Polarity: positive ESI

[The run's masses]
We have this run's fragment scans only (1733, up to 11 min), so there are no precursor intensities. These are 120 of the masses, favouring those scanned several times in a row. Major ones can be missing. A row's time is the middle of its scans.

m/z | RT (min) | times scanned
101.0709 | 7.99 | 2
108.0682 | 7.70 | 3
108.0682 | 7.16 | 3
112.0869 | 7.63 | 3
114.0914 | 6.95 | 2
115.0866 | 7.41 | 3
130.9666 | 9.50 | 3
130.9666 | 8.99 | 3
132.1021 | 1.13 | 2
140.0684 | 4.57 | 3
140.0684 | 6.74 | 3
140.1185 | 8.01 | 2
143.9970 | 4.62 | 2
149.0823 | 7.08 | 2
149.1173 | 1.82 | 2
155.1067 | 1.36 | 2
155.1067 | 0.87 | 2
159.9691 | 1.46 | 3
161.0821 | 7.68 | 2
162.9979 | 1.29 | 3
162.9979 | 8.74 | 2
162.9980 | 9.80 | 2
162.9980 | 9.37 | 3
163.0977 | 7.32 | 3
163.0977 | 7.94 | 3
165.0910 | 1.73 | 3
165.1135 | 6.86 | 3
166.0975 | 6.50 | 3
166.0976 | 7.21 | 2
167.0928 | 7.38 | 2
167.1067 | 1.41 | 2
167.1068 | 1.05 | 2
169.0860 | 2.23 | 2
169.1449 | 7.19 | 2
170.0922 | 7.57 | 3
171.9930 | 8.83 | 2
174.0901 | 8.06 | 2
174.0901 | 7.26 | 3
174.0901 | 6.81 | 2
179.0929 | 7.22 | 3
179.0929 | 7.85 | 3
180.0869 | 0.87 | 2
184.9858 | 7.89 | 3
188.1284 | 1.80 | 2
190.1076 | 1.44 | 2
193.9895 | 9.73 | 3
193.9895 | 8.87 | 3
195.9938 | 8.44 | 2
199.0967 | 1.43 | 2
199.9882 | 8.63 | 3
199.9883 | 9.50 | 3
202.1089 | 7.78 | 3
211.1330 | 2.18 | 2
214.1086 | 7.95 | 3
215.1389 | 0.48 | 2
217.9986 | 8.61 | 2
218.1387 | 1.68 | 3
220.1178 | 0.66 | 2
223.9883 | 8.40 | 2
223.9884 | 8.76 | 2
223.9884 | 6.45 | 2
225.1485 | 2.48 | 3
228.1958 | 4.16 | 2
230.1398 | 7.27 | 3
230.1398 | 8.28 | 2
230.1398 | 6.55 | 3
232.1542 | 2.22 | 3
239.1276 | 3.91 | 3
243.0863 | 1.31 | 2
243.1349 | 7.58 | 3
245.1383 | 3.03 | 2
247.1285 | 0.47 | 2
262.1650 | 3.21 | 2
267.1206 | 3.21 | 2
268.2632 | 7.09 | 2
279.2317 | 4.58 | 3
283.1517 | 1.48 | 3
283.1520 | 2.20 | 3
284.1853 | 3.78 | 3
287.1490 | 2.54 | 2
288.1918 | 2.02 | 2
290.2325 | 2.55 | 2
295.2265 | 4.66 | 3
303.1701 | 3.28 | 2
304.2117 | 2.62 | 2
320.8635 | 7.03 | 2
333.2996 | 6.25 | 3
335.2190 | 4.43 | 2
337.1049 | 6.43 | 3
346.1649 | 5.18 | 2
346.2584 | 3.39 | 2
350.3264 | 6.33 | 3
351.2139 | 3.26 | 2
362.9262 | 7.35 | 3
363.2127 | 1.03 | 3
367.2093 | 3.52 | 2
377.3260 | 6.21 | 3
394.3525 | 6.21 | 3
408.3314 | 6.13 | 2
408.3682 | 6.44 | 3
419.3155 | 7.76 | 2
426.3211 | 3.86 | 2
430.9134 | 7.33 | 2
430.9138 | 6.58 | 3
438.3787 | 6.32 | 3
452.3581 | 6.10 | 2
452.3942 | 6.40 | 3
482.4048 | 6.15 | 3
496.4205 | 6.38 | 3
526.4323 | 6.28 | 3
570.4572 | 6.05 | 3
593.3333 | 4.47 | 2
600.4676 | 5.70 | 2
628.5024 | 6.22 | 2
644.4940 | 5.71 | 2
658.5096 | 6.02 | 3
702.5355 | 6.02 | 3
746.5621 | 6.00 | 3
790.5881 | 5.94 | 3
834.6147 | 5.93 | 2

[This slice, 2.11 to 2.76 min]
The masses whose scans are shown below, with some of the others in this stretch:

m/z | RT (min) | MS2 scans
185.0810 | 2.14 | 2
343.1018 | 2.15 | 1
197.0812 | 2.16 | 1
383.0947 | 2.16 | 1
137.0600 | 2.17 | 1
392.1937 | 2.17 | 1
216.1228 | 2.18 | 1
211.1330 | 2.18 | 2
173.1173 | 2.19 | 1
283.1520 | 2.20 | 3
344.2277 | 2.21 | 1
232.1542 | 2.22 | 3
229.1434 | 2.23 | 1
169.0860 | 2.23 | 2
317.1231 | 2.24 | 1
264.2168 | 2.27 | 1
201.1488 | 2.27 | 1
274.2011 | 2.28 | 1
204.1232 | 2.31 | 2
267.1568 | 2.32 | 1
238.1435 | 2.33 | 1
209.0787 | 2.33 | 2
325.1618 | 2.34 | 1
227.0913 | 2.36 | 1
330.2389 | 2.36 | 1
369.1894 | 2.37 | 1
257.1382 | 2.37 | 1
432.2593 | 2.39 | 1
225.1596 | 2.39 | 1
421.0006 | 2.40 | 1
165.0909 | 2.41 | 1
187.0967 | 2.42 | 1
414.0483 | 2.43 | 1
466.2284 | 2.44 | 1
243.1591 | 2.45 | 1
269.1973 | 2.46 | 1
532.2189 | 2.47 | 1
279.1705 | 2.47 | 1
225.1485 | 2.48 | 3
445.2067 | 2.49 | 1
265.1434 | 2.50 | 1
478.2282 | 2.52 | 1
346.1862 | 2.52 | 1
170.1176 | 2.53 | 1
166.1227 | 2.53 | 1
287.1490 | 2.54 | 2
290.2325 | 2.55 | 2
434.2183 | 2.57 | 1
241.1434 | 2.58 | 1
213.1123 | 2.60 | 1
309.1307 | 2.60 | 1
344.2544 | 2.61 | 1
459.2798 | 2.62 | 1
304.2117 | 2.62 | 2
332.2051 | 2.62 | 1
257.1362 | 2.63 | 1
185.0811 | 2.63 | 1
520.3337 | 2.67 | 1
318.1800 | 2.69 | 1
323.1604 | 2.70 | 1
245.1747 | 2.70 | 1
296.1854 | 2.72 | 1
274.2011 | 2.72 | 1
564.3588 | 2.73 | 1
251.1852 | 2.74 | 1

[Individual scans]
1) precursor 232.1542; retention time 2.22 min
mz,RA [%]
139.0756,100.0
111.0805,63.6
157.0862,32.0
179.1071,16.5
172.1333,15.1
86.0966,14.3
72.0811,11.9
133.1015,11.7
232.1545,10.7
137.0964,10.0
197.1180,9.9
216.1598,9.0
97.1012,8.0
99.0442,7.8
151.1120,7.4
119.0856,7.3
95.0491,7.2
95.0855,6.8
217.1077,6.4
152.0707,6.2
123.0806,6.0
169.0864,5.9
Ion formula C11H22NO4+; adduct and structure open.
Assigned peaks: 95.0491 = C6H7O+ | 95.0855 = C7H11+ | 97.1012 = C7H13+ | 99.0442 = C5H7O2+ | 111.0805 = C7H11O+ | 119.0856 = C9H11+ | 123.0806 = C8H11O+ | 133.1015 = C10H13+ | 137.0964 = C9H13O+ | 139.0756 = C8H11O2+ | 151.1120 = C10H15O+ | 152.0707 = C8H10NO2+ | 157.0862 = C8H13O3+ (loss of C3H9NO) | 169.0864 = C9H13O3+ | 172.1333 = C9H18NO2+ (loss of C2H4O2) | 179.1071 = C11H15O2+ (loss of 2 H2O + NH3) | 197.1180 = C11H17O3+ (loss of H2O + NH3) | 232.1545 = C11H22NO4+ precursor

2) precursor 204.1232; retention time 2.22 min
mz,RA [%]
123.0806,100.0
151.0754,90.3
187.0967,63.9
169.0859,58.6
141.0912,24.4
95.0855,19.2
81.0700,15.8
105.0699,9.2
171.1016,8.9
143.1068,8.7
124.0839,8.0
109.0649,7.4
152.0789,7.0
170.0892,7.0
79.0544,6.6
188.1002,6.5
Ion formula C9H18NO4+; adduct and structure open.
Assigned peaks: 79.0544 = C6H7+ | 81.0700 = C6H9+ | 95.0855 = C7H11+ | 105.0699 = C8H9+ | 109.0649 = C7H9O+ | 123.0806 = C8H11O+ | 141.0912 = C8H13O2+ (loss of CH5NO2) | 143.1068 = C8H15O2+ (loss of CH3NO2) | 151.0754 = C9H11O2+ (loss of 2 H2O + NH3) | 169.0859 = C9H13O3+ (loss of H2O + NH3) | 187.0967 = C9H15O4+ (loss of NH3)

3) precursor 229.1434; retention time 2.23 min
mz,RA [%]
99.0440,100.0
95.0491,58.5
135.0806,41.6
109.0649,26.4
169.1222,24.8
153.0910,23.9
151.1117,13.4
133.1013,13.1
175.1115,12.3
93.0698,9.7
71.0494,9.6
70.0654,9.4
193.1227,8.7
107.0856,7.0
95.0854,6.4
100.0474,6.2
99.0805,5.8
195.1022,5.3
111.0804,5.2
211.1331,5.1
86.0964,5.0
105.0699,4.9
Ion C12H21O4+, likely [M+H]+ of C12H20O4; structure open.
Assigned peaks: 71.0494 = C4H7O+ | 93.0698 = C7H9+ | 95.0491 = C6H7O+ | 95.0854 = C7H11+ | 99.0440 = C5H7O2+ | 99.0805 = C6H11O+ | 105.0699 = C8H9+ | 107.0856 = C8H11+ | 109.0649 = C7H9O+ | 111.0804 = C7H11O+ | 133.1013 = C10H13+ | 135.0806 = C9H11O+ | 151.1117 = C10H15O+ (loss of C2H6O3) | 153.0910 = C9H13O2+ (loss of C3H8O2) | 169.1222 = C10H17O2+ (loss of C2H4O2) | 175.1115 = C12H15O+ (loss of 3 H2O) | 193.1227 = C12H17O2+ (loss of 2 H2O) | 195.1022 = C11H15O3+ | 211.1331 = C12H19O3+ (loss of H2O)

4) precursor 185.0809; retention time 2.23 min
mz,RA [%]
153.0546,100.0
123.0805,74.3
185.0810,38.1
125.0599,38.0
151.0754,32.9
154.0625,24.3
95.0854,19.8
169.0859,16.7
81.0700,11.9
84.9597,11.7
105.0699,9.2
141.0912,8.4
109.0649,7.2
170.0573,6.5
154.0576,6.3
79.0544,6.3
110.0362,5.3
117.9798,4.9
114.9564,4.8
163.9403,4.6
Ion formula C9H13O4+; adduct and structure open.
Assigned peaks: 79.0544 = C6H7+ | 81.0700 = C6H9+ | 95.0854 = C7H11+ (loss of C2H2O4) | 105.0699 = C8H9+ (loss of CH4O4) | 109.0649 = C7H9O+ (loss of C2H4O3) | 123.0805 = C8H11O+ (loss of CH2O3) | 125.0599 = C7H9O2+ (loss of C2H4O2) | 141.0912 = C8H13O2+ (loss of CO2) | 153.0546 = C8H9O3+ (loss of CH4O) | 154.0625 = C8H10O3+• | 185.0810 = C9H13O4+ precursor

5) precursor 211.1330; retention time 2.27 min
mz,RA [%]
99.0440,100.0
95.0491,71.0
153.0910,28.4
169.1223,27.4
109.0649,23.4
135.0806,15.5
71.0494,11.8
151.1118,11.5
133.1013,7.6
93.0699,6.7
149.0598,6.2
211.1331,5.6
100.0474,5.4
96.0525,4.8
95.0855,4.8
Comes out with scan 3, and the two masses fit one molecule, C12H20O4, as [M+H]+ there and [M+H-H2O]+ here. That would make the ion C12H19O3+.
Assigned peaks: 71.0494 = C4H7O+ | 93.0699 = C7H9+ | 95.0491 = C6H7O+ | 95.0855 = C7H11+ | 99.0440 = C5H7O2+ | 109.0649 = C7H9O+ | 133.1013 = C10H13+ (loss of C2H6O3) | 135.0806 = C9H11O+ (loss of C3H8O2) | 149.0598 = C9H9O2+ | 151.1118 = C10H15O+ (loss of C2H4O2) | 153.0910 = C9H13O2+ (loss of C3H6O) | 169.1223 = C10H17O2+ (loss of C2H2O) | 211.1331 = C12H19O3+ precursor

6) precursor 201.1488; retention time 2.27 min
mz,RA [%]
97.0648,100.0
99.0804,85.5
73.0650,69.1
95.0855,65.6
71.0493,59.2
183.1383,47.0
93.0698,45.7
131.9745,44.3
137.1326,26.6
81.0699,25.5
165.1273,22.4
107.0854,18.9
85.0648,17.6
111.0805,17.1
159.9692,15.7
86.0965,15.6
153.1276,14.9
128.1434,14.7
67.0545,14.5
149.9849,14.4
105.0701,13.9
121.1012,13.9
Level 4: C11H21O3+.
Assigned peaks: 67.0545 = C5H7+ | 71.0493 = C4H7O+ | 73.0650 = C4H9O+ | 81.0699 = C6H9+ | 85.0648 = C5H9O+ | 93.0698 = C7H9+ | 95.0855 = C7H11+ | 97.0648 = C6H9O+ | 99.0804 = C6H11O+ | 105.0701 = C8H9+ | 107.0854 = C8H11+ | 111.0805 = C7H11O+ (loss of C4H10O2) | 121.1012 = C9H13+ | 137.1326 = C10H17+ (loss of CH2O2 + H2O) | 153.1276 = C10H17O+ (loss of CH4O2) | 165.1273 = C11H17O+ (loss of 2 H2O) | 183.1383 = C11H19O2+ (loss of H2O)

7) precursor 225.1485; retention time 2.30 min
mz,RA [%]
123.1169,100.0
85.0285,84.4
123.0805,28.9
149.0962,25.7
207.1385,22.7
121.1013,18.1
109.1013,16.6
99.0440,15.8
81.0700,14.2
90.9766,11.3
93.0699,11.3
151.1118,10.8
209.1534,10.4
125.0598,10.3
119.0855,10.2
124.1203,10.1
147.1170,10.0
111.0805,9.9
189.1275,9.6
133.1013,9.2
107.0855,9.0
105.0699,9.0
Ion formula C13H21O3+; adduct and structure open.
Assigned peaks: 81.0700 = C6H9+ | 85.0285 = C4H5O2+ | 93.0699 = C7H9+ | 99.0440 = C5H7O2+ | 105.0699 = C8H9+ | 107.0855 = C8H11+ | 109.1013 = C8H13+ | 111.0805 = C7H11O+ | 119.0855 = C9H11+ | 121.1013 = C9H13+ | 123.0805 = C8H11O+ | 123.1169 = C9H15+ | 125.0598 = C7H9O2+ | 133.1013 = C10H13+ (loss of C3H8O3) | 147.1170 = C11H15+ (loss of C2H6O3) | 149.0962 = C10H13O+ (loss of C3H8O2) | 151.1118 = C10H15O+ (loss of C3H6O2) | 189.1275 = C13H17O+ (loss of 2 H2O) | 207.1385 = C13H19O2+ (loss of H2O)

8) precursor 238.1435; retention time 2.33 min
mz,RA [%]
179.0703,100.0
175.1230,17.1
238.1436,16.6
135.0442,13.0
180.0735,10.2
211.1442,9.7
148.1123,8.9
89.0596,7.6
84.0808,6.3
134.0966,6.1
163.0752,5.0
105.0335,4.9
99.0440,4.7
Ion formula C13H20NO3+; adduct and structure open.
Assigned peaks: 84.0808 = C5H10N+ | 99.0440 = C5H7O2+ | 105.0335 = C7H5O+ | 134.0966 = C9H12N+ | 135.0442 = C8H7O2+ | 148.1123 = C10H14N+ (loss of C3H6O3) | 163.0752 = C10H11O2+ (loss of C3H9NO) | 179.0703 = C10H11O3+ (loss of C3H9N) | 238.1436 = C13H20NO3+ precursor

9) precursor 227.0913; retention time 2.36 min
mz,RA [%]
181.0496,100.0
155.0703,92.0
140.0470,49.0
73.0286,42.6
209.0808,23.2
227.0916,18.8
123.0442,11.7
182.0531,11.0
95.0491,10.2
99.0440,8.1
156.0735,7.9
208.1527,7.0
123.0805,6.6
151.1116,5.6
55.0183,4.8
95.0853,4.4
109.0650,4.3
Ion C11H15O5+, likely [M+H]+ of C11H14O5; structure open.
Assigned peaks: 55.0183 = C3H3O+ | 73.0286 = C3H5O2+ | 95.0491 = C6H7O+ | 95.0853 = C7H11+ | 99.0440 = C5H7O2+ | 109.0650 = C7H9O+ | 123.0442 = C7H7O2+ | 123.0805 = C8H11O+ | 140.0470 = C7H8O3+• | 155.0703 = C8H11O3+ (loss of C3H4O2) | 181.0496 = C9H9O4+ (loss of C2H6O) | 209.0808 = C11H13O4+ (loss of H2O) | 227.0916 = C11H15O5+ precursor
Structure candidates for C11H14O5 [M+H]+, most likely first: 0.44 COc1cc(C(=O)CCO)cc(OC)c1O | 0.03 COc1cc(C(=O)CCO)cc(CO)c1O | 0.53 none of these

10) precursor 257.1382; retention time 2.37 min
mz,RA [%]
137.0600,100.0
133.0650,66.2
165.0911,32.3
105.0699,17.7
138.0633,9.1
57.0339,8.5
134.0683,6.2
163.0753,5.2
Ion C13H21O5+, likely [M+H]+ of C13H20O5; structure open.
Assigned peaks: 57.0339 = C3H5O+ | 105.0699 = C8H9+ | 133.0650 = C9H9O+ | 137.0600 = C8H9O2+ | 163.0753 = C10H11O2+ | 165.0911 = C10H13O2+ (loss of C3H8O3)
Structure candidates for C13H20O5 [M+H]+, most likely first: 0.18 2-[4-(3-Hydroxypropyl)-2-methoxyphenoxy]-1,3-propanediol, COc1cc(CCCO)ccc1OC(CO)CO | 0.82 none of these

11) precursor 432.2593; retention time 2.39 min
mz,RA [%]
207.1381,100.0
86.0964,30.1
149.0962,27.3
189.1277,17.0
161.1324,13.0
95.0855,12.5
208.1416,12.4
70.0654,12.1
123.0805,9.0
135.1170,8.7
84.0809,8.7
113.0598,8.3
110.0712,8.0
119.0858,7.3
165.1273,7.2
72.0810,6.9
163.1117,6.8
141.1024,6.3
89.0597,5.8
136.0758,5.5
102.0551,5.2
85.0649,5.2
Ion formula C21H38NO8+; adduct and structure open.
Assigned peaks: 85.0649 = C5H9O+ | 89.0597 = C4H9O2+ | 95.0855 = C7H11+ | 113.0598 = C6H9O2+ | 119.0858 = C9H11+ | 123.0805 = C8H11O+ | 135.1170 = C10H15+ | 149.0962 = C10H13O+ | 161.1324 = C12H17+ | 163.1117 = C11H15O+ | 165.1273 = C11H17O+ | 189.1277 = C13H17O+ | 207.1381 = C13H19O2+

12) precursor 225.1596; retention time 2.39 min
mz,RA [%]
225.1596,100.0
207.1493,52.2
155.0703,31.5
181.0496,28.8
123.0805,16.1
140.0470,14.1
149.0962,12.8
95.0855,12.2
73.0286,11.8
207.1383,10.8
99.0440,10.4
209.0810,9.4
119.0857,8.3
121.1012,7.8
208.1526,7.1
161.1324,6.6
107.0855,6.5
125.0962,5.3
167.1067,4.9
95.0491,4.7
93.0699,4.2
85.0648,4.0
Ion C12H21N2O2+, likely [M+H]+ of C12H20N2O2; structure open.
Assigned peaks: 73.0286 = C3H5O2+ | 85.0648 = C5H9O+ | 93.0699 = C7H9+ | 95.0491 = C6H7O+ | 95.0855 = C7H11+ | 99.0440 = C5H7O2+ | 107.0855 = C8H11+ | 119.0857 = C9H11+ | 121.1012 = C9H13+ | 123.0805 = C8H11O+ | 125.0962 = C8H13O+ | 149.0962 = C10H13O+ (loss of C2H8N2O) | 167.1067 = C10H15O2+ (loss of C2H6N2) | 207.1493 = C12H19N2O+ (loss of H2O) | 225.1596 = C12H21N2O2+ precursor

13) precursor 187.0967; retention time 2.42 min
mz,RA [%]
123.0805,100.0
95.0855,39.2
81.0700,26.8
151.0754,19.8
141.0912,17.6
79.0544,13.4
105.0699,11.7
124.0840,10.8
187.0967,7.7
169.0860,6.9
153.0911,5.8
Ion formula C9H15O4+; adduct and structure open.
Assigned peaks: 79.0544 = C6H7+ | 81.0700 = C6H9+ | 95.0855 = C7H11+ (loss of C2H4O4) | 105.0699 = C8H9+ | 123.0805 = C8H11O+ (loss of CH2O2 + H2O) | 141.0912 = C8H13O2+ (loss of CH2O2) | 151.0754 = C9H11O2+ (loss of 2 H2O) | 169.0860 = C9H13O3+ (loss of H2O) | 187.0967 = C9H15O4+ precursor

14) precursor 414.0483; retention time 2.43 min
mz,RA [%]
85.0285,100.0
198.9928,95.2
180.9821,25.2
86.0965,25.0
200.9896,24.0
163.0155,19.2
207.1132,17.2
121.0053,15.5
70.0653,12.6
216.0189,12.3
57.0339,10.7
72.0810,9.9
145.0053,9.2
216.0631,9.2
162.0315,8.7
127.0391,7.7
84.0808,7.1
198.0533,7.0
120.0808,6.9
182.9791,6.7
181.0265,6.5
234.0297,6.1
Ion formula C12H23Cl3NO8+; adduct and structure open.
Assigned peaks: 57.0339 = C3H5O+ | 85.0285 = C4H5O2+ | 121.0053 = C4H6ClO2+ | 127.0391 = C6H7O3+ | 145.0053 = C6H6ClO2+ | 162.0315 = C6H9ClNO2+ | 163.0155 = C6H8ClO3+ | 180.9821 = C6H7Cl2O2+ | 181.0265 = C6H10ClO4+ | 198.0533 = C6H13ClNO4+ | 198.9928 = C6H9Cl2O3+ | 216.0189 = C6H12Cl2NO3+ | 216.0631 = C6H15ClNO5+ | 234.0297 = C6H14Cl2NO4+

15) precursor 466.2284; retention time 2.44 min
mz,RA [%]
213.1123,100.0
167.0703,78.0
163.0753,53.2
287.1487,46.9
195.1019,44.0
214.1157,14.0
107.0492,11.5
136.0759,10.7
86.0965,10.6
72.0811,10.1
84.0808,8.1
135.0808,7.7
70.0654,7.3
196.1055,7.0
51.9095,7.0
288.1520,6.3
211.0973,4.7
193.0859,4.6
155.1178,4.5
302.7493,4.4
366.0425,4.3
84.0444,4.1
Ion C20H36NO11+, likely [M+NH4]+ of C20H32O11; structure open.
Assigned peaks: 107.0492 = C7H7O+ | 135.0808 = C9H11O+ | 163.0753 = C10H11O2+ | 167.0703 = C9H11O3+ | 193.0859 = C11H13O3+ | 195.1019 = C11H15O3+ | 211.0973 = C11H15O4+ | 213.1123 = C11H17O4+ | 287.1487 = C14H23O6+
Structure candidates for C20H32O11 [M+NH4]+, most likely first: 0.14 COc1cc(CCCO)cc(OC)c1OC(CO)COC1OC(CO)C(O)C(O)C1O (in silico) | 0.06 COc1cc(OC(CO)COC2OC(CO)C(O)C(O)C2O)c(OC)cc1CCCO | 0.80 none of these

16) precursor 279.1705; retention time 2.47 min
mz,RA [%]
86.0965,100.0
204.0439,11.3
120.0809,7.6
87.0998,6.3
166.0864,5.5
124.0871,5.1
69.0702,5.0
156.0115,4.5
Putatively H-Leu-Phe-OH (C15H22N2O3, [M+H]+): CC(C)CC(N)C(=O)NC(Cc1ccccc1)C(=O)O A positional isomer or stereoisomer could give the same spectrum.
Assigned peaks: 69.0702 = C5H9+ | 86.0965 = C5H12N+ | 120.0809 = C8H10N+ | 166.0864 = C9H12NO2+

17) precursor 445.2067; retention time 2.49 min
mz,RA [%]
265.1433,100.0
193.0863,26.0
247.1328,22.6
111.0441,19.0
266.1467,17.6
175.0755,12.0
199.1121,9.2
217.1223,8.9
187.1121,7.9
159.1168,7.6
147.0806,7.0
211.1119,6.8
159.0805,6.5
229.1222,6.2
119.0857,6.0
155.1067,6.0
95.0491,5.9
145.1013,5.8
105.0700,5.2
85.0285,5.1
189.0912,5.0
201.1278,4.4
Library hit: CC(C=CC1(O)C2(C)COC1(C)CC(OC1OC(CO)C(O)C(O)C1O)C2)=CC(=O)O; C21H32O10; [M+H]+. A positional isomer or stereoisomer could give the same spectrum.
Assigned peaks: 85.0285 = C4H5O2+ | 95.0491 = C6H7O+ | 105.0700 = C8H9+ | 111.0441 = C6H7O2+ | 119.0857 = C9H11+ | 145.1013 = C11H13+ | 147.0806 = C10H11O+ | 159.0805 = C11H11O+ | 159.1168 = C12H15+ | 175.0755 = C11H11O2+ | 187.1121 = C13H15O+ | 189.0912 = C12H13O2+ | 193.0863 = C11H13O3+ | 199.1121 = C14H15O+ | 201.1278 = C14H17O+ | 211.1119 = C15H15O+ | 217.1223 = C14H17O2+ | 229.1222 = C15H17O2+ | 247.1328 = C15H19O3+ | 265.1433 = C15H21O4+

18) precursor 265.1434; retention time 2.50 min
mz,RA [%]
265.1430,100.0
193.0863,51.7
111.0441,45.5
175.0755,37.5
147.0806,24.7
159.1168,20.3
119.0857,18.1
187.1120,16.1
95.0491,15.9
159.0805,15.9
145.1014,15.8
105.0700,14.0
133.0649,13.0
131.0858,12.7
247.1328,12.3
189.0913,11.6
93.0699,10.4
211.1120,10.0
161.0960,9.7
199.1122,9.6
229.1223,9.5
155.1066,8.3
Ion formula C15H21O4+; adduct and structure open.
Assigned peaks: 93.0699 = C7H9+ | 95.0491 = C6H7O+ | 105.0700 = C8H9+ | 111.0441 = C6H7O2+ | 119.0857 = C9H11+ | 131.0858 = C10H11+ | 133.0649 = C9H9O+ | 145.1014 = C11H13+ | 147.0806 = C10H11O+ | 155.1066 = C9H15O2+ | 159.0805 = C11H11O+ | 159.1168 = C12H15+ | 161.0960 = C11H13O+ | 175.0755 = C11H11O2+ (loss of C4H10O2) | 187.1120 = C13H15O+ (loss of C2H6O3) | 189.0913 = C12H13O2+ (loss of C3H8O2) | 193.0863 = C11H13O3+ (loss of C4H8O) | 199.1122 = C14H15O+ | 211.1120 = C15H15O+ (loss of 3 H2O) | 229.1223 = C15H17O2+ (loss of 2 H2O) | 247.1328 = C15H19O3+ (loss of H2O) | 265.1430 = C15H21O4+ precursor

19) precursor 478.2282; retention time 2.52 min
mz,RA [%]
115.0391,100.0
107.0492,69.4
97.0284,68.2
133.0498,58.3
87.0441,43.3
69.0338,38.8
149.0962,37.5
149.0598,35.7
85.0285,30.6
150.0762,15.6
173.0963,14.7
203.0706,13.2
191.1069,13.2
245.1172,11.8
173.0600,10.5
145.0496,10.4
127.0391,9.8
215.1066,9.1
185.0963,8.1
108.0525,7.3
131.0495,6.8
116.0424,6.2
C21H32O11, [M+NH4]+, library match (level 2). SMILES CC(CCc1ccc(O)cc1)OC1OC(COC2OCC(O)(CO)C2O)C(O)C(O)C1O Isomers are not excluded.
Assigned peaks: 69.0338 = C4H5O+ | 85.0285 = C4H5O2+ | 87.0441 = C4H7O2+ | 97.0284 = C5H5O2+ | 107.0492 = C7H7O+ | 115.0391 = C5H7O3+ | 127.0391 = C6H7O3+ | 131.0495 = C9H7O+ | 133.0498 = C5H9O4+ | 145.0496 = C6H9O4+ | 149.0598 = C9H9O2+ | 149.0962 = C10H13O+ | 150.0762 = C5H12NO4+ | 173.0600 = C11H9O2+ | 173.0963 = C12H13O+ | 185.0963 = C13H13O+ | 191.1069 = C12H15O2+ | 203.0706 = C12H11O3+ | 215.1066 = C14H15O2+ | 245.1172 = C15H17O3+

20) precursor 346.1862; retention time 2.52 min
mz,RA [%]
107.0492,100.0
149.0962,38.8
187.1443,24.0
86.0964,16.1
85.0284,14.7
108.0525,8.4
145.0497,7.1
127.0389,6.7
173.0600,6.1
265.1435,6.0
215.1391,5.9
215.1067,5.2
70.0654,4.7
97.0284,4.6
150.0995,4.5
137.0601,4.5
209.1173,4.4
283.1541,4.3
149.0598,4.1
Ion formula C16H28NO7+; adduct and structure open.
Assigned peaks: 85.0284 = C4H5O2+ | 97.0284 = C5H5O2+ | 107.0492 = C7H7O+ | 127.0389 = C6H7O3+ | 137.0601 = C8H9O2+ | 145.0497 = C6H9O4+ | 149.0598 = C9H9O2+ | 149.0962 = C10H13O+ | 173.0600 = C11H9O2+ | 209.1173 = C12H17O3+ | 215.1067 = C14H15O2+ | 265.1435 = C15H21O4+ | 283.1541 = C15H23O5+ (loss of CH5NO2)

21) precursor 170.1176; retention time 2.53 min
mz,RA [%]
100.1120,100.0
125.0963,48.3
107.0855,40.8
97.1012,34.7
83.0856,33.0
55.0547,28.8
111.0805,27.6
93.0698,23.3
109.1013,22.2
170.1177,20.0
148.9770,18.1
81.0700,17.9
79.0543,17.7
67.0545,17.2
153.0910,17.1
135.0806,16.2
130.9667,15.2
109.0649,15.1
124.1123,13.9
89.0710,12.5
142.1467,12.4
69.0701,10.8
Ion formula C9H16NO2+; adduct and structure open.
Assigned peaks: 55.0547 = C4H7+ | 67.0545 = C5H7+ | 69.0701 = C5H9+ | 79.0543 = C6H7+ (loss of C3H9NO2) | 81.0700 = C6H9+ (loss of C3H7NO2) | 83.0856 = C6H11+ (loss of C3H5NO2) | 93.0698 = C7H9+ (loss of C2H7NO2) | 97.1012 = C7H13+ (loss of C2H3NO2) | 100.1120 = C6H14N+ (loss of C3H2O2) | 107.0855 = C8H11+ (loss of CH5NO2) | 109.0649 = C7H9O+ (loss of C2H7NO) | 109.1013 = C8H13+ (loss of CH3NO2) | 111.0805 = C7H11O+ (loss of C2H5NO) | 124.1123 = C8H14N+ (loss of CH2O2) | 125.0963 = C8H13O+ (loss of CH3NO) | 135.0806 = C9H11O+ (loss of H2O + NH3) | 153.0910 = C9H13O2+ (loss of NH3) | 170.1177 = C9H16NO2+ precursor

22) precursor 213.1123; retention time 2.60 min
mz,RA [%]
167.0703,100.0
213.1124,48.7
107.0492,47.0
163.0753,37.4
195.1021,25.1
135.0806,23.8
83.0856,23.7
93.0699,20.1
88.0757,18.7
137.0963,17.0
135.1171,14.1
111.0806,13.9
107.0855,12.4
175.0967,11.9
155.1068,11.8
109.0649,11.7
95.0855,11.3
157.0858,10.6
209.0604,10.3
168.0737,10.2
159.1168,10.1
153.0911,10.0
Ion formula C11H17O4+; adduct and structure open.
Assigned peaks: 83.0856 = C6H11+ | 93.0699 = C7H9+ | 95.0855 = C7H11+ | 107.0492 = C7H7O+ | 107.0855 = C8H11+ | 109.0649 = C7H9O+ | 111.0806 = C7H11O+ | 135.0806 = C9H11O+ (loss of C2H6O3) | 135.1171 = C10H15+ (loss of CH2O4) | 137.0963 = C9H13O+ (loss of C2H4O3) | 153.0911 = C9H13O2+ (loss of C2H4O2) | 155.1068 = C9H15O2+ (loss of C2H2O2) | 157.0858 = C8H13O3+ (loss of C3H4O) | 163.0753 = C10H11O2+ | 167.0703 = C9H11O3+ (loss of C2H6O) | 175.0967 = C8H15O4+ (loss of C3H2) | 195.1021 = C11H15O3+ (loss of H2O) | 213.1124 = C11H17O4+ precursor

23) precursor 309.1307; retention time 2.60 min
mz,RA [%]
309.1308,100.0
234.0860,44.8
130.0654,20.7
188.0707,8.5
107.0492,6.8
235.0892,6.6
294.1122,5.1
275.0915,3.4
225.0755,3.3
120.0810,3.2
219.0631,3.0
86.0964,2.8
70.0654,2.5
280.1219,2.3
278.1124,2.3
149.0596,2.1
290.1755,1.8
Ion C14H22NaO6+, likely [M+Na]+ of C14H22O6; structure open.
Assigned peaks: 107.0492 = C7H7O+ | 149.0596 = C9H9O2+ | 219.0631 = C10H12NaO4+ (loss of C4H10O2) | 225.0755 = C11H13O5+ | 234.0860 = C11H15NaO4+• | 309.1308 = C14H22NaO6+ precursor
Structure candidates for C14H22O6 [M+Na]+, most likely first: 0.34 COc1cc(CCCO)cc(OC)c1OC(CO)CO | 0.66 none of these

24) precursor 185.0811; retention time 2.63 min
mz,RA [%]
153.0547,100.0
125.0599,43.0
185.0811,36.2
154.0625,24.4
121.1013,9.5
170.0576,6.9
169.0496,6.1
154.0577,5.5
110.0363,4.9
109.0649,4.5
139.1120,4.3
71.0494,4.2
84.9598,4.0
Ion C9H13O4+, likely [M+H]+ of C9H12O4; structure open.
Assigned peaks: 71.0494 = C4H7O+ | 109.0649 = C7H9O+ (loss of C2H4O3) | 125.0599 = C7H9O2+ (loss of C2H4O2) | 153.0547 = C8H9O3+ (loss of CH4O) | 154.0625 = C8H10O3+• | 169.0496 = C8H9O4+ (loss of CH4) | 185.0811 = C9H13O4+ precursor
Structure candidates for C9H12O4 [M+H]+, most likely first: 0.20 2,4,5-trimethoxyphenol, COc1cc(OC)c(OC)cc1O | 0.08 3,4,5-Trimethoxyphenol, COc1cc(O)cc(OC)c1OC | 0.72 none of these

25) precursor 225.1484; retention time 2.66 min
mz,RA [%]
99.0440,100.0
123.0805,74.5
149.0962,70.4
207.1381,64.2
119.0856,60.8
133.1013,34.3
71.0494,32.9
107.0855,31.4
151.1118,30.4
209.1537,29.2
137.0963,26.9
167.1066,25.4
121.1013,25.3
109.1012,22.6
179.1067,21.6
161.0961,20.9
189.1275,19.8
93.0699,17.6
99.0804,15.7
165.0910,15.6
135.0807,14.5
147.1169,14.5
Ion C13H21O3+, likely [M+H]+ of C13H20O3; structure open.
Assigned peaks: 71.0494 = C4H7O+ | 93.0699 = C7H9+ | 99.0440 = C5H7O2+ | 99.0804 = C6H11O+ | 107.0855 = C8H11+ | 109.1012 = C8H13+ | 119.0856 = C9H11+ | 121.1013 = C9H13+ | 123.0805 = C8H11O+ | 133.1013 = C10H13+ (loss of C3H8O3) | 135.0807 = C9H11O+ (loss of C4H10O2) | 137.0963 = C9H13O+ (loss of C4H8O2) | 147.1169 = C11H15+ (loss of C2H6O3) | 149.0962 = C10H13O+ (loss of C3H8O2) | 151.1118 = C10H15O+ (loss of C3H6O2) | 161.0961 = C11H13O+ | 165.0910 = C10H13O2+ (loss of C3H8O) | 167.1066 = C10H15O2+ (loss of C3H6O) | 179.1067 = C11H15O2+ (loss of C2H6O) | 189.1275 = C13H17O+ (loss of 2 H2O) | 207.1381 = C13H19O2+ (loss of H2O)

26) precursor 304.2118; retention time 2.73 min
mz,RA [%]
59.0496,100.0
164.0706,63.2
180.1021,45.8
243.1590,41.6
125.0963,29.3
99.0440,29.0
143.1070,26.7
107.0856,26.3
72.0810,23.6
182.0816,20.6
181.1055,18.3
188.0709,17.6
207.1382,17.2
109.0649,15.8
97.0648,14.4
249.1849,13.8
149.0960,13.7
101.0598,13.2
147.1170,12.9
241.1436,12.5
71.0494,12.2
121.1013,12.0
Ion formula probably C15H30NO5+. A better scan would help confirm this.
Assigned peaks: 59.0496 = C3H7O+ | 71.0494 = C4H7O+ | 97.0648 = C6H9O+ | 99.0440 = C5H7O2+ | 101.0598 = C5H9O2+ | 107.0856 = C8H11+ | 109.0649 = C7H9O+ | 121.1013 = C9H13+ | 125.0963 = C8H13O+ | 143.1070 = C8H15O2+ | 147.1170 = C11H15+ | 149.0960 = C10H13O+ | 164.0706 = C9H10NO2+ | 207.1382 = C13H19O2+ | 241.1436 = C13H21O4+ | 243.1590 = C13H23O4+ (loss of C2H7NO)

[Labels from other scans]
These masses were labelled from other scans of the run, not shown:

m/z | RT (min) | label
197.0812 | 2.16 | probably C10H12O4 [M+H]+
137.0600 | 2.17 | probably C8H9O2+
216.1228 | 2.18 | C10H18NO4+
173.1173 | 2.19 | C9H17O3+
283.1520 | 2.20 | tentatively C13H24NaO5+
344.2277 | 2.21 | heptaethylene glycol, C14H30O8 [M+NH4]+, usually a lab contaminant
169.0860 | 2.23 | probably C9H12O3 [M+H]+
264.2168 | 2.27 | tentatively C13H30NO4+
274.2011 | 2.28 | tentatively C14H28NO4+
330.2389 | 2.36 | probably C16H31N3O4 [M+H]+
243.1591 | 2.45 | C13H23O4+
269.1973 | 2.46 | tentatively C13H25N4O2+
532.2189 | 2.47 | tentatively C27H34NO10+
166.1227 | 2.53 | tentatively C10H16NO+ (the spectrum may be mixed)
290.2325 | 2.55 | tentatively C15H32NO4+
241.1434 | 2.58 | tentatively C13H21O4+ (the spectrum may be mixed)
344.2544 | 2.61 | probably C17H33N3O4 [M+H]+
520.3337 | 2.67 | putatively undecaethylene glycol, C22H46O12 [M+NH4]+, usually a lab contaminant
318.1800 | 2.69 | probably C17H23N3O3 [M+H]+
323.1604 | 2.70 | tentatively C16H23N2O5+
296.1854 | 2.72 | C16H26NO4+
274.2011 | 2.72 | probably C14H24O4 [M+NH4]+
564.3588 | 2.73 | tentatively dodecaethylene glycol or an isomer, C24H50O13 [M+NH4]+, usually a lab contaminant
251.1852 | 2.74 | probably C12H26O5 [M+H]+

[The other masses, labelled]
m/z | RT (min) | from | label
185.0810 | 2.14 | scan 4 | C9H13O4+
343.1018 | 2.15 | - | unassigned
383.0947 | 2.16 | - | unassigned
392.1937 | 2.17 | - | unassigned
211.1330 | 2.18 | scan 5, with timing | probably [M+H-H2O]+ of the molecule that gives 229.1434 (C12H20O4)
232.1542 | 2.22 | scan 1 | C11H22NO4+
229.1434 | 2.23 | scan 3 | probably C12H20O4 [M+H]+
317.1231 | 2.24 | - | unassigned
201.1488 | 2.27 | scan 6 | C11H21O3+
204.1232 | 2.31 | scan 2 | C9H18NO4+
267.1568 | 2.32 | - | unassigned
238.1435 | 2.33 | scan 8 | C13H20NO3+
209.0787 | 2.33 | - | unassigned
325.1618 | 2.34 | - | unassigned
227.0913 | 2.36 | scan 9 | probably C11H14O5 [M+H]+
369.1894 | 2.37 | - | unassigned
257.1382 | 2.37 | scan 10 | probably C13H20O5 [M+H]+
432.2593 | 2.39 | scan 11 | C21H38NO8+
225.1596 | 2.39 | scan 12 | probably C12H20N2O2 [M+H]+
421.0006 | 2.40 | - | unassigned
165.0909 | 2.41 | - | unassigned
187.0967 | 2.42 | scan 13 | C9H15O4+
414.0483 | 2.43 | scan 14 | C12H23Cl3NO8+
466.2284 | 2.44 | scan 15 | probably C20H32O11 [M+NH4]+
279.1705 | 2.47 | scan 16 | putatively H-Leu-Phe-OH or an isomer, C15H22N2O3 [M+H]+
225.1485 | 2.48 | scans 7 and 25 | probably C13H20O3 [M+H]+
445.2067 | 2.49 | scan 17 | putatively CC(C=CC1(O)C2(C)COC1(C)CC(OC1OC(CO)C(O)C(O)C1O)C2)=CC(=O)O or an isomer, C21H32O10 [M+H]+
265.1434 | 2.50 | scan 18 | C15H21O4+
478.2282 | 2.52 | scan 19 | putatively CC(CCc1ccc(O)cc1)OC1OC(COC2OCC(O)(CO)C2O)C(O)C(O)C1O or an isomer, C21H32O11 [M+NH4]+
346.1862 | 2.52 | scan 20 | C16H28NO7+
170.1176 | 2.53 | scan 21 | C9H16NO2+
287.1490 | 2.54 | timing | probably [M+H]+ of the molecule that gives 309.1307 (C14H22O6)
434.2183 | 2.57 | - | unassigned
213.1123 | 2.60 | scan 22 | C11H17O4+
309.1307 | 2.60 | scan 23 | probably C14H22O6 [M+Na]+
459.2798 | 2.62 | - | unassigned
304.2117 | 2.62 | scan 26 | tentatively C15H30NO5+
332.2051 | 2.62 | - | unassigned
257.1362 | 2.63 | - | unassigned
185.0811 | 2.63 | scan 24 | probably C9H12O4 [M+H]+
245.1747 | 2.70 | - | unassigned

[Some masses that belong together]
- At 2.23 min, 2 masses probably come from one molecule, C12H20O4: 229.1434 [M+H]+ and 211.1330 [M+H-H2O]+.
- At 2.60 min, 2 masses probably come from one molecule, C14H22O6: 309.1307 [M+Na]+ and 287.1490 [M+H]+.